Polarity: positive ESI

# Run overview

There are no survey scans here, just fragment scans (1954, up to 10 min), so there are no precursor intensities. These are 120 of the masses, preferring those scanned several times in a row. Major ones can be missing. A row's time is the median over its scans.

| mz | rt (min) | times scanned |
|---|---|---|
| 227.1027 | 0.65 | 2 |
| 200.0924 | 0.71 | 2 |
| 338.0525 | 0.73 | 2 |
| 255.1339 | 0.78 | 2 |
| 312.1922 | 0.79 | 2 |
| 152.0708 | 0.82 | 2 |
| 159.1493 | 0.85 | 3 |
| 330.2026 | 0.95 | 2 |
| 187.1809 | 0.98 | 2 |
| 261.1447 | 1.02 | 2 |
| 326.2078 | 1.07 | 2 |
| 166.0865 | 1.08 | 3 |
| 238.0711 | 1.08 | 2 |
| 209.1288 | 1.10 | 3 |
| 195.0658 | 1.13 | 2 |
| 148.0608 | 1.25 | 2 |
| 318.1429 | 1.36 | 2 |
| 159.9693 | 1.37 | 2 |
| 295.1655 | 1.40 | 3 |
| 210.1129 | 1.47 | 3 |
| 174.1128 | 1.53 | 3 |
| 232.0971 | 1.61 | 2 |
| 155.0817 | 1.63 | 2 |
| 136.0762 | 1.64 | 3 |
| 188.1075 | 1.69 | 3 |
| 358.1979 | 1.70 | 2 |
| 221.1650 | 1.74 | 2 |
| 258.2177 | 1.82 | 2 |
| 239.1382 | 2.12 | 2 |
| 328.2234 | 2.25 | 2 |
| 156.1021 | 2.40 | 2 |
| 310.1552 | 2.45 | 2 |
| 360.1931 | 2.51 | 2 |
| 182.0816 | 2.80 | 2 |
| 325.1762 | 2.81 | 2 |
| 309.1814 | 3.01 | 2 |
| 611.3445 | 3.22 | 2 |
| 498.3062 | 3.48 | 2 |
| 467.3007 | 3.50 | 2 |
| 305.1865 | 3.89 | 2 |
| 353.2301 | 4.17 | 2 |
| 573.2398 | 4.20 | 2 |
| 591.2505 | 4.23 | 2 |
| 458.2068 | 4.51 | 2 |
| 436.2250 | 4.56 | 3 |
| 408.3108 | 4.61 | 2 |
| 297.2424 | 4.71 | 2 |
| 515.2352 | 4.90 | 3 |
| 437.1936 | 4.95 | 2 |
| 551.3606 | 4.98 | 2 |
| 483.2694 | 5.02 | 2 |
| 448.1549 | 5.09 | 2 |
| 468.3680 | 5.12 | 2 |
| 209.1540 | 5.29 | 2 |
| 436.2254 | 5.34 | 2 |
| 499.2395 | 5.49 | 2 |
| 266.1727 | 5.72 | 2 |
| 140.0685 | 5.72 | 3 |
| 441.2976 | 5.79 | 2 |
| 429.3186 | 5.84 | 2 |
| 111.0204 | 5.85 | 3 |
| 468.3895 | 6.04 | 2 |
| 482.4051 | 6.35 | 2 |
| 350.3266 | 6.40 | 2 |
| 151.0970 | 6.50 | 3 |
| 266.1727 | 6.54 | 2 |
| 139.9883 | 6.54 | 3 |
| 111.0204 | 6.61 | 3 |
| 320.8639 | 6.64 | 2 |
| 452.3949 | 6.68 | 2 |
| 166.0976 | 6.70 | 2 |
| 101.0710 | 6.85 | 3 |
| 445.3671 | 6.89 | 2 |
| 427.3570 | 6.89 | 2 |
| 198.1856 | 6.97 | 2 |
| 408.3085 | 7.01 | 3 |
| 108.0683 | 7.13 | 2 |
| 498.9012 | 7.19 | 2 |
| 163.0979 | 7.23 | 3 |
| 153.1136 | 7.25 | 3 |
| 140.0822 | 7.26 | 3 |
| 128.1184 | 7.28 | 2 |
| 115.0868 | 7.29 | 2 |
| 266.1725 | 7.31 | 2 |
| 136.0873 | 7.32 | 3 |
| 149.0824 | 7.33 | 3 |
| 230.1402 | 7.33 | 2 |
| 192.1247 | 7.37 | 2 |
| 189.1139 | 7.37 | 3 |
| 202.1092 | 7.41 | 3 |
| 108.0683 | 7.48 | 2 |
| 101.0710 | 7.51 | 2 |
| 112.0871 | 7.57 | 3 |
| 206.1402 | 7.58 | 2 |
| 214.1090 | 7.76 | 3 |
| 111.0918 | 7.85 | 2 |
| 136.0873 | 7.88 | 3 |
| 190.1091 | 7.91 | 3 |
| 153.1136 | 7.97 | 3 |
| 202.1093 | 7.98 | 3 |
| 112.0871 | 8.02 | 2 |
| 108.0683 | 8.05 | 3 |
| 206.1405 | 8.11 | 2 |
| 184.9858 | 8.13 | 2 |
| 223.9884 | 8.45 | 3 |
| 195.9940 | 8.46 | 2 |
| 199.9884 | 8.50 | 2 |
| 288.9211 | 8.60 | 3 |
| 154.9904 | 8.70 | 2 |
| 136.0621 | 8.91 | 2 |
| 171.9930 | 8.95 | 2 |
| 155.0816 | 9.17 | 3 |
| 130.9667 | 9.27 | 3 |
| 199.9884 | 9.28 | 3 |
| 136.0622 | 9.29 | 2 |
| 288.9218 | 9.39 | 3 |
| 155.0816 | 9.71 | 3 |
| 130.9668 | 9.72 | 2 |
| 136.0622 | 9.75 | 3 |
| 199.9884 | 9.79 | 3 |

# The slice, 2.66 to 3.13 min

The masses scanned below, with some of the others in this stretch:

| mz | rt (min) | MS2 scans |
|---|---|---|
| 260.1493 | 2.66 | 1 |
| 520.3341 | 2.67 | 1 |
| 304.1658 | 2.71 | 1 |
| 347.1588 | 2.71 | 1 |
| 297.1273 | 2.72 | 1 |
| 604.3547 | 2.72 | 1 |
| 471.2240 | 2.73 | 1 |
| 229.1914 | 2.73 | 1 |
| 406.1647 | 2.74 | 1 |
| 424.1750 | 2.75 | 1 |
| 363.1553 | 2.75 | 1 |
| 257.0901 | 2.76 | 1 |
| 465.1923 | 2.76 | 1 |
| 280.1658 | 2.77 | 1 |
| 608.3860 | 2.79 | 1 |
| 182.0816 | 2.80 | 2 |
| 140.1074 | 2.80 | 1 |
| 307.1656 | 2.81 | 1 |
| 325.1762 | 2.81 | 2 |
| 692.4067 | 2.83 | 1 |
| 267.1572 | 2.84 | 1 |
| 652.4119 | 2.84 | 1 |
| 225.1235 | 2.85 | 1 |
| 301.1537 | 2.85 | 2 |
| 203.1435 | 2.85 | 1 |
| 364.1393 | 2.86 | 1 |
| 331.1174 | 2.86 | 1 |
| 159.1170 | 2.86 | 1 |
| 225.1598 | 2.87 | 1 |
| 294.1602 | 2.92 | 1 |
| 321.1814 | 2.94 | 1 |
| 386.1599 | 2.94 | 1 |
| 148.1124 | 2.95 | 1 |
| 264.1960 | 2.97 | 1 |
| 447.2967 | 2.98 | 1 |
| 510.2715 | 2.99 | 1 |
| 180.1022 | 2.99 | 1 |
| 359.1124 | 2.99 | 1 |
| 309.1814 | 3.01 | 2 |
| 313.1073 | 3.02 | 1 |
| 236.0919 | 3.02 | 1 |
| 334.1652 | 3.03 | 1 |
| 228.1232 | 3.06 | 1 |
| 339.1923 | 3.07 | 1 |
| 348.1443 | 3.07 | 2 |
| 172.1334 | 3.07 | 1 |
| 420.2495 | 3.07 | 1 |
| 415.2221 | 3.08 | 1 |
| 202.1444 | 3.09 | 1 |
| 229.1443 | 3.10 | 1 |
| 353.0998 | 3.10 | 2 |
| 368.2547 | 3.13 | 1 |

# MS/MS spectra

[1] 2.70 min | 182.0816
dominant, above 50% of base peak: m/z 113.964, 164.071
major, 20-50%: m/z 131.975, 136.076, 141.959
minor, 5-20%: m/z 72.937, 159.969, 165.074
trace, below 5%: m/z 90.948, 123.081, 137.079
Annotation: Tentative composition C9H12NO3+. Much of the strong signal is not assigned to this ion.

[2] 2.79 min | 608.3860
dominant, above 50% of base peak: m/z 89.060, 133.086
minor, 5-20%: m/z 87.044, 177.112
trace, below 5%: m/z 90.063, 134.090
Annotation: Formula C26H54O14, ion [M+NH4]+. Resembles HO-PEG13-OH (OCCOCCOCCOCCOCCOCCOCCOCCOCCOCCOCCOCCOCCO) but not peak for peak; possibly an isomer.
Peak assignments: m/z 87.044 C4H7O2+; m/z 89.060 C4H9O2+; m/z 133.086 C6H13O3+; m/z 177.112 C8H17O4+

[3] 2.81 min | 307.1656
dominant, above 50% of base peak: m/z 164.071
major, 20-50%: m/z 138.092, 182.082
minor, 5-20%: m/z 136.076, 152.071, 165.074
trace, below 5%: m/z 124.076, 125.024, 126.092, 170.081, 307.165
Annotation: Ion formula C16H23N2O4+; adduct and structure open.
Peak assignments: m/z 126.092 C7H12NO+; m/z 136.076 C8H10NO+; m/z 138.092 C8H12NO+; m/z 152.071 C8H10NO2+; m/z 164.071 C9H10NO2+; m/z 170.081 C8H12NO3+; m/z 182.082 C9H12NO3+; m/z 307.165 precursor

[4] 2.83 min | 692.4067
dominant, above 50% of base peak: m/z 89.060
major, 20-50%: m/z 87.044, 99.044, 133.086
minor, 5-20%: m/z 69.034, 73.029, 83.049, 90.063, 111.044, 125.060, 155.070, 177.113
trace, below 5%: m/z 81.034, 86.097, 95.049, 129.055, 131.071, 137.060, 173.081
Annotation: Likely formula C30H58O16 ([M+NH4]+, ion C30H62NO16+).
Peak assignments: m/z 69.034 C4H5O+; m/z 73.029 C3H5O2+; m/z 83.049 C5H7O+; m/z 87.044 C4H7O2+; m/z 89.060 C4H9O2+; m/z 99.044 C5H7O2+; m/z 111.044 C6H7O2+; m/z 125.060 C7H9O2+; m/z 131.071 C6H11O3+; m/z 133.086 C6H13O3+; m/z 137.060 C8H9O2+; m/z 155.070 C8H11O3+; m/z 177.113 C8H17O4+

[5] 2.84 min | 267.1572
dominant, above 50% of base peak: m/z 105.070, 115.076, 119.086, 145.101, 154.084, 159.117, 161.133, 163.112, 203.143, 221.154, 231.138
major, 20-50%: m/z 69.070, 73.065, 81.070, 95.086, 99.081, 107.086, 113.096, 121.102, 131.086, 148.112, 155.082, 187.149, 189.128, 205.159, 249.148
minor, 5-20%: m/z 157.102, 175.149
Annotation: Fragments with one fitting formula: 161.133 C12H17+, 148.112 C10H14N+, 115.076 C6H11O2+, 113.096 C7H13O+, 99.081 C6H11O+, 95.086 C7H11+, 81.070 C6H9+, 73.065 C4H9O+, 69.070 C5H9+.

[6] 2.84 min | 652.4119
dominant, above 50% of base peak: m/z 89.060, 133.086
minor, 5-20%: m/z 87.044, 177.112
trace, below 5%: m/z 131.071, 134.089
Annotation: Level 3: C28H58O15 | [M+NH4]+ | HO-PEG14-OH or isomer | OCCOCCOCCOCCOCCOCCOCCOCCOCCOCCOCCOCCOCCOCCO.
Peak assignments: m/z 87.044 C4H7O2+; m/z 89.060 C4H9O2+; m/z 131.071 C6H11O3+; m/z 133.086 C6H13O3+; m/z 177.112 C8H17O4+

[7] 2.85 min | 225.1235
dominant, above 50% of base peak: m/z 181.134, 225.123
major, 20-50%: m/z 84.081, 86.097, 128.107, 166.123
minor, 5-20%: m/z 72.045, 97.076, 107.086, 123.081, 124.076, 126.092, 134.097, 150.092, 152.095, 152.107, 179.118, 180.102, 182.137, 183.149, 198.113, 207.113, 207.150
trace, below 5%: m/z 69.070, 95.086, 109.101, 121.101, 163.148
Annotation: Likely formula C11H16N2O3 ([M+H]+, ion C11H17N2O3+).
Peak assignments: m/z 69.070 C5H9+; m/z 72.045 C3H6NO+; m/z 84.081 C5H10N+; m/z 86.097 C5H12N+; m/z 95.086 C7H11+; m/z 97.076 C5H9N2+; m/z 107.086 C8H11+; m/z 109.101 C8H13+; m/z 121.101 C9H13+; m/z 123.081 C8H11O+; m/z 124.076 C7H10NO+; m/z 126.092 C7H12NO+; m/z 128.107 C7H14NO+; m/z 134.097 C9H12N+; m/z 150.092 C9H12NO+; m/z 152.095 C8H12N2O+•; m/z 152.107 C9H14NO+; m/z 166.123 C10H16NO+; m/z 179.118 C10H15N2O+; m/z 180.102 C10H14NO2+; m/z 181.134 C10H17N2O+; m/z 198.113 C10H16NO3+; m/z 207.113 C11H15N2O2+; m/z 225.123 precursor

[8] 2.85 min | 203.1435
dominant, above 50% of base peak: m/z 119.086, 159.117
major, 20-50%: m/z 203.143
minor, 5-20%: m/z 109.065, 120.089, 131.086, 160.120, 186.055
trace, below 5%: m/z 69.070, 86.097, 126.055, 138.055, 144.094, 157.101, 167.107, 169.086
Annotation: Ion formula C14H19O+; adduct and structure open.
Peak assignments: m/z 69.070 C5H9+; m/z 109.065 C7H9O+; m/z 119.086 C9H11+; m/z 131.086 C10H11+; m/z 159.117 C12H15+; m/z 203.143 precursor

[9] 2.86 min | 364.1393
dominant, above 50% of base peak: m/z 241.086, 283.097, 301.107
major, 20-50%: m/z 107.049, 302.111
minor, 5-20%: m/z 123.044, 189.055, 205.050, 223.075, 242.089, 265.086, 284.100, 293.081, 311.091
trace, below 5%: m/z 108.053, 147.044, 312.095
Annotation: Likely formula C18H18O7 ([M+NH4]+, ion C18H22NO7+).
Peak assignments: m/z 107.049 C7H7O+; m/z 123.044 C7H7O2+; m/z 189.055 C11H9O3+; m/z 205.050 C11H9O4+; m/z 223.075 C15H11O2+; m/z 241.086 C15H13O3+; m/z 265.086 C17H13O3+; m/z 283.097 C17H15O4+; m/z 293.081 C18H13O4+; m/z 301.107 C17H17O5+; m/z 311.091 C18H15O5+

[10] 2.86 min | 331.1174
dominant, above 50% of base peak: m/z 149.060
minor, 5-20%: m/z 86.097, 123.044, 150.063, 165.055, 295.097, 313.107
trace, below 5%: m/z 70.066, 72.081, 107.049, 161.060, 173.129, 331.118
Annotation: Likely formula C18H18O6 ([M+H]+, ion C18H19O6+).
Ranked candidates for C18H18O6 [M+H]+: 3,4-bis[(3,4-dihydroxyphenyl)methyl]oxolan-2-one, O=C1OCC(Cc2ccc(O)c(O)c2)C1Cc1ccc(O)c(O)c1 (0.13); O=C1OCC(Cc2cc(O)cc(O)c2)C1Cc1cc(O)cc(O)c1 (in silico) (0.06); none of these (0.81)
Peak assignments: m/z 107.049 C7H7O+; m/z 123.044 C7H7O2+; m/z 149.060 C9H9O2+; m/z 161.060 C10H9O2+; m/z 165.055 C9H9O3+; m/z 295.097 C18H15O4+; m/z 313.107 C18H17O5+; m/z 331.118 precursor

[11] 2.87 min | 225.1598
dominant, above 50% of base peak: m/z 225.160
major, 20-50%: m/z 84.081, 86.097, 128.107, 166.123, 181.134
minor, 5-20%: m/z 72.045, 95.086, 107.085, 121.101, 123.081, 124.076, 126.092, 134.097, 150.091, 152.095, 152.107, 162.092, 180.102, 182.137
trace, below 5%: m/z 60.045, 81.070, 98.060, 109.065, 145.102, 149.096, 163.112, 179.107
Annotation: Tentative composition C12H21N2O2+.
Peak assignments: m/z 60.045 C2H6NO+; m/z 72.045 C3H6NO+; m/z 81.070 C6H9+; m/z 84.081 C5H10N+; m/z 86.097 C5H12N+; m/z 95.086 C7H11+; m/z 98.060 C5H8NO+; m/z 107.085 C8H11+; m/z 109.065 C7H9O+; m/z 121.101 C9H13+; m/z 123.081 C8H11O+; m/z 124.076 C7H10NO+; m/z 126.092 C7H12NO+; m/z 128.107 C7H14NO+; m/z 134.097 C9H12N+; m/z 145.102 C11H13+; m/z 149.096 C10H13O+; m/z 150.091 C9H12NO+; m/z 152.095 C8H12N2O+•; m/z 152.107 C9H14NO+; m/z 162.092 C10H12NO+; m/z 163.112 C11H15O+; m/z 166.123 C10H16NO+; m/z 179.107 C11H15O2+; m/z 180.102 C10H14NO2+; m/z 181.134 C10H17N2O+; m/z 225.160 precursor

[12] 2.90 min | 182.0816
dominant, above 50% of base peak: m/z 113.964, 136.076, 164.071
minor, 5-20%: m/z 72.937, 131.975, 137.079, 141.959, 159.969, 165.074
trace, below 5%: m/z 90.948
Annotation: Likely formula C9H11NO3 ([M+H]+, ion C9H12NO3+).
Peak assignments: m/z 136.076 C8H10NO+; m/z 164.071 C9H10NO2+

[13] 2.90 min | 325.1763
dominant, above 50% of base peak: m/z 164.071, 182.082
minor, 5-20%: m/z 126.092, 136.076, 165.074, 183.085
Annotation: Tentative composition C16H25N2O5+. Another ion of the same compound would help confirm this.
Peak assignments: m/z 126.092 C7H12NO+; m/z 136.076 C8H10NO+; m/z 164.071 C9H10NO2+; m/z 182.082 C9H12NO3+

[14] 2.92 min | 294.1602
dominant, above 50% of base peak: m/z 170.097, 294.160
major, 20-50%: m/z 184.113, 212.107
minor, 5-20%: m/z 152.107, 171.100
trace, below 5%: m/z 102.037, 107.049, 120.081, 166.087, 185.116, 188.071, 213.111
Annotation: C18H19N3O, seen as [M+H]+. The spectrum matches ondansetron, c1cnc(C)n1CC1CCc2c(c3ccccc3n2C)C1=O (MSI level 2).
Peak assignments: m/z 170.097 C12H12N+; m/z 184.113 C13H14N+; m/z 212.107 C14H14NO+ (piece *CC1CCc2c(c3ccccc3n2C)C1=O); m/z 294.160 precursor

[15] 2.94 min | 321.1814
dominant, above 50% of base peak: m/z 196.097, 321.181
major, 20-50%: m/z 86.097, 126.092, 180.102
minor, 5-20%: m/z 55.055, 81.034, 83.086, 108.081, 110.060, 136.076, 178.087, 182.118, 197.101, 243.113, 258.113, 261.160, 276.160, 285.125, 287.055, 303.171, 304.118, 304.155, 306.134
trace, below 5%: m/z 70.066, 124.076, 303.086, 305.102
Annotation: Tentative composition C17H25N2O4+. A better scan would help confirm this.
Peak assignments: m/z 55.055 C4H7+; m/z 70.066 C4H8N+; m/z 81.034 C5H5O+; m/z 83.086 C6H11+; m/z 86.097 C5H12N+; m/z 108.081 C7H10N+; m/z 110.060 C6H8NO+; m/z 124.076 C7H10NO+; m/z 126.092 C7H12NO+; m/z 136.076 C8H10NO+; m/z 178.087 C10H12NO2+; m/z 180.102 C10H14NO2+; m/z 182.118 C10H16NO2+; m/z 196.097 C10H14NO3+; m/z 243.113 C14H15N2O2+; m/z 258.113 C15H16NO3+; m/z 261.160 C15H21N2O2+; m/z 276.160 C16H22NO3+; m/z 303.171 C17H23N2O3+; m/z 304.155 C17H22NO4+; m/z 321.181 precursor

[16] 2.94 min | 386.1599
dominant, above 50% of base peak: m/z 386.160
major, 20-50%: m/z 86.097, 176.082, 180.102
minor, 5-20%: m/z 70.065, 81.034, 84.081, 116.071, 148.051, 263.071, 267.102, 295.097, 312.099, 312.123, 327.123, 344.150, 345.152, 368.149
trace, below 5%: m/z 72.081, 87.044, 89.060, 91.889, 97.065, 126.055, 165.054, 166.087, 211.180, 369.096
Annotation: Likely formula C21H23NO6 ([M+H]+, ion C21H24NO6+). Likely class: Tropones.
Ranked candidates for C21H23NO6 [M+H]+: Colchiceine, COc1cc2c(c(OC)c1OC)-c1ccc(O)c(=O)cc1C(NC(C)=O)CC2 (0.45); 3-Desmethylcolchicine, COc1c(O)cc2c(c1OC)-c1ccc(OC)c(=O)cc1C(NC(C)=O)CC2 (0.13); 2-Demethylcolchicine, COc1cc2c(c(OC)c1O)-c1ccc(OC)c(=O)cc1C(NC(C)=O)CC2 (0.10); none of these (0.32)
Peak assignments: m/z 70.065 C4H8N+; m/z 72.081 C4H10N+; m/z 81.034 C5H5O+; m/z 84.081 C5H10N+; m/z 86.097 C5H12N+; m/z 87.044 C4H7O2+; m/z 97.065 C6H9O+; m/z 116.071 C5H10NO2+; m/z 126.055 C6H8NO2+; m/z 165.054 C9H9O3+; m/z 166.087 C9H12NO2+; m/z 180.102 C10H14NO2+; m/z 267.102 C17H15O3+; m/z 295.097 C18H15O4+; m/z 312.099 C18H16O5+•; m/z 312.123 C18H18NO4+; m/z 327.123 C19H19O5+; m/z 344.150 C19H22NO5+; m/z 368.149 C21H22NO5+; m/z 386.160 precursor

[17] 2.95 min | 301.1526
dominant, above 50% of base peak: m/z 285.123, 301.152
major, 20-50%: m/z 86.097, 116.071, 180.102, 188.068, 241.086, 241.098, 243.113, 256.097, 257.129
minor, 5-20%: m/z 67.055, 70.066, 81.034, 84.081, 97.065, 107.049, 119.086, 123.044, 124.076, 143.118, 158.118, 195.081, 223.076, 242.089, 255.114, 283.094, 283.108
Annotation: Ion formula C15H22N2NaO3+; adduct and structure open. Another ion of the same compound would help confirm this.

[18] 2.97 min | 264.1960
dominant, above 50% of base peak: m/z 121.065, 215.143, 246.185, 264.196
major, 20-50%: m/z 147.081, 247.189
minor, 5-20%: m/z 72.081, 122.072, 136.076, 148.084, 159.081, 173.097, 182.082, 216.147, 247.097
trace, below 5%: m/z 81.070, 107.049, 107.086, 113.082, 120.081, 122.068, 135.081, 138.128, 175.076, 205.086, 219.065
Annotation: [M+H]+ of C16H25NO2. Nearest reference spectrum N-Desmethylvenlafaxine, CNCC(c1ccc(OC)cc1)C1(O)CCCCC1; the fit is partial, so an isomer is as likely. (Phenol ethers).
Peak assignments: m/z 121.065 C8H9O+; m/z 138.128 C9H16N+; m/z 147.081 C10H11O+; m/z 215.143 C15H19O+; m/z 246.185 C16H24NO+; m/z 264.196 precursor

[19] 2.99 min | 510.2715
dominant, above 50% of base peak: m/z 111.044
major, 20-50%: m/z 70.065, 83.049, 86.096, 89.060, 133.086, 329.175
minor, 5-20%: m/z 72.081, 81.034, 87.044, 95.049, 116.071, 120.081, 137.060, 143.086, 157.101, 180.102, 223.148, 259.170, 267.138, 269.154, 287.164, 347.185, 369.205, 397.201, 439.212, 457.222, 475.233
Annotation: Fragments with one fitting formula: 157.101 C12H13+, 143.086 C11H11+, 137.060 C8H9O2+, 133.086 C6H13O3+, 120.081 C8H10N+, 116.071 C5H10NO2+, 111.044 C6H7O2+, 95.049 C6H7O+, 89.060 C4H9O2+, 87.044 C4H7O2+, 86.096 C5H12N+, 83.049 C5H7O+, 81.034 C5H5O+, 72.081 C4H10N+, 70.065 C4H8N+. Tentative formulas, best first: C26H40NO9+, score 0.26.

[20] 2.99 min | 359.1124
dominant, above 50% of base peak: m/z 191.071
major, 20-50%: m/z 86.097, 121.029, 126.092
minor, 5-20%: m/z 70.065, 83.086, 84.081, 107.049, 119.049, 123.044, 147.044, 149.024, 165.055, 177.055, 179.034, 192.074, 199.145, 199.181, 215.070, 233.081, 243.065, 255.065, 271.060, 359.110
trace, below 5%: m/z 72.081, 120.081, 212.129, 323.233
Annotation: Fragments with one fitting formula: 126.092 C7H12NO+, 123.044 C7H7O2+, 107.049 C7H7O+, 86.097 C5H12N+, 84.081 C5H10N+, 83.086 C6H11+, 70.065 C4H8N+. Tentative formulas, best first: C11H23N2O9S+, score 0.25.

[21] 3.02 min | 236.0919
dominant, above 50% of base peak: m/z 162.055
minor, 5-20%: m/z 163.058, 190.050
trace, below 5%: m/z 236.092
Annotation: Likely formula C12H13NO4 ([M+H]+, ion C12H14NO4+).
Ranked candidates for C12H13NO4 [M+H]+: CCOC(=O)CC1C(=O)Nc2ccc(O)cc21 (in silico) (0.11); none of these (0.89)
Peak assignments: m/z 162.055 C9H8NO2+; m/z 190.050 C10H8NO3+; m/z 236.092 precursor

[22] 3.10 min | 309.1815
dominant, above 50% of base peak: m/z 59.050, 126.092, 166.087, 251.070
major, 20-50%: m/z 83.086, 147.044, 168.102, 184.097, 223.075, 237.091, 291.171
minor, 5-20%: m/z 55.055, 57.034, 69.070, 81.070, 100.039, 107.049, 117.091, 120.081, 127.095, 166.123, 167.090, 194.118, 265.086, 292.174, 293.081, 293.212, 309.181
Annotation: Tentative composition C16H25N2O4+. A better scan would help confirm this.
Peak assignments: m/z 55.055 C4H7+; m/z 57.034 C3H5O+; m/z 59.050 C3H7O+; m/z 69.070 C5H9+; m/z 81.070 C6H9+; m/z 83.086 C6H11+; m/z 100.039 C4H6NO2+; m/z 107.049 C7H7O+; m/z 117.091 C6H13O2+; m/z 120.081 C8H10N+; m/z 126.092 C7H12NO+; m/z 147.044 C9H7O2+; m/z 166.087 C9H12NO2+; m/z 166.123 C10H16NO+; m/z 168.102 C9H14NO2+; m/z 184.097 C9H14NO3+; m/z 194.118 C11H16NO2+; m/z 291.171 C16H23N2O3+; m/z 309.181 precursor

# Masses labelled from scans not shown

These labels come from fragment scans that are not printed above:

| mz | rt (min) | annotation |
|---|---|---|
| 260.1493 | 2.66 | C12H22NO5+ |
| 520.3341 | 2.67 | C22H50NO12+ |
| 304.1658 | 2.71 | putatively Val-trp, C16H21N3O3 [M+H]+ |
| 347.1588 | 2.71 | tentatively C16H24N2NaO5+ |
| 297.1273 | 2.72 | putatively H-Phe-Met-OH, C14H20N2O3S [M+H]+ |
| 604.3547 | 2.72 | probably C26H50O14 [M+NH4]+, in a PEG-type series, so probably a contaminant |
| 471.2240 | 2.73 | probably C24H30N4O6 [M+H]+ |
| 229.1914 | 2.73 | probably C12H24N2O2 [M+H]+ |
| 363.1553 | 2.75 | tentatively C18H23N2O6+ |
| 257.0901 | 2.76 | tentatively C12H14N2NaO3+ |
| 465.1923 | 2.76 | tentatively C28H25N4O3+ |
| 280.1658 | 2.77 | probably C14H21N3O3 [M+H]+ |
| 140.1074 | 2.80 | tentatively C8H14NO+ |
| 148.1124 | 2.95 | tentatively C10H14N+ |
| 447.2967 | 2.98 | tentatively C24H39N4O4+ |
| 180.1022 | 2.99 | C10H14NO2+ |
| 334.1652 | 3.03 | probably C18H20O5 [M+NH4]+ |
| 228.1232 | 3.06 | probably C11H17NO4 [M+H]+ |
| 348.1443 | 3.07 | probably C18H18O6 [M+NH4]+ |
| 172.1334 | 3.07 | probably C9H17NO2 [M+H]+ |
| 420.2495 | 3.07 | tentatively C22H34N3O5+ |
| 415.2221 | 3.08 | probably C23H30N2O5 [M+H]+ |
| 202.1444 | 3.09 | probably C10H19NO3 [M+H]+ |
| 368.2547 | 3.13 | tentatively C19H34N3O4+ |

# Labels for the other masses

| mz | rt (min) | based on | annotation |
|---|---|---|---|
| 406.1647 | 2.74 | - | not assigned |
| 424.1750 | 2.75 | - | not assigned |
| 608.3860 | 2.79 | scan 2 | tentatively HO-PEG13-OH or an isomer, C26H54O14 [M+NH4]+, usually a lab contaminant |
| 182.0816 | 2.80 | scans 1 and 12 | probably C9H11NO3 [M+H]+ |
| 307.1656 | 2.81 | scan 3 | C16H23N2O4+ |
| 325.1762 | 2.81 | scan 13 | tentatively C16H25N2O5+ |
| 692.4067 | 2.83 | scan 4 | probably C30H58O16 [M+NH4]+, in a PEG-type series, so probably a contaminant |
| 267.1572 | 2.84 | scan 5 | not assigned |
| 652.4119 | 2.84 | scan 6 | tentatively HO-PEG14-OH or an isomer, C28H58O15 [M+NH4]+, usually a lab contaminant |
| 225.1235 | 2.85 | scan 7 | probably C11H16N2O3 [M+H]+ |
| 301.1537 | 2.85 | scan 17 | probably C15H22N2NaO3+ |
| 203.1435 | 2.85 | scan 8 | C14H19O+ |
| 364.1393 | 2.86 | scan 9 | probably C18H18O7 [M+NH4]+ |
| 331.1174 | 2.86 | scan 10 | probably C18H18O6 [M+H]+ |
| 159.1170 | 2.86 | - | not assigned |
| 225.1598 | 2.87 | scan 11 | tentatively C12H21N2O2+ |
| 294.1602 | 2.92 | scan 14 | putatively ondansetron, C18H19N3O [M+H]+ |
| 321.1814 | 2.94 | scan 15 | tentatively C17H25N2O4+ |
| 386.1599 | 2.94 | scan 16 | probably C21H23NO6 [M+H]+ |
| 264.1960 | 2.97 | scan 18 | tentatively N-Desmethylvenlafaxine or an isomer, C16H25NO2 [M+H]+ |
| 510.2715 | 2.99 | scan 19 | not assigned |
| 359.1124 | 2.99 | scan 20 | not assigned |
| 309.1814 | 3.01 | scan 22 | tentatively C16H25N2O4+ |
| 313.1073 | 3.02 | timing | probably [M+H-H2O]+ of the molecule that gives 348.1443 (C18H18O6) |
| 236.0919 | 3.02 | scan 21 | probably C12H13NO4 [M+H]+ |
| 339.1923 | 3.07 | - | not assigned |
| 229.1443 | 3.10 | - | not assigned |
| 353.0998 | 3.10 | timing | probably [M+Na]+ of the molecule that gives 348.1443 (C18H18O6) |

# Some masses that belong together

- At 3.07 min, 3 masses probably come from one molecule, C18H18O6: 348.1443 [M+NH4]+, 353.0998 [M+Na]+ and 313.1073 [M+H-H2O]+.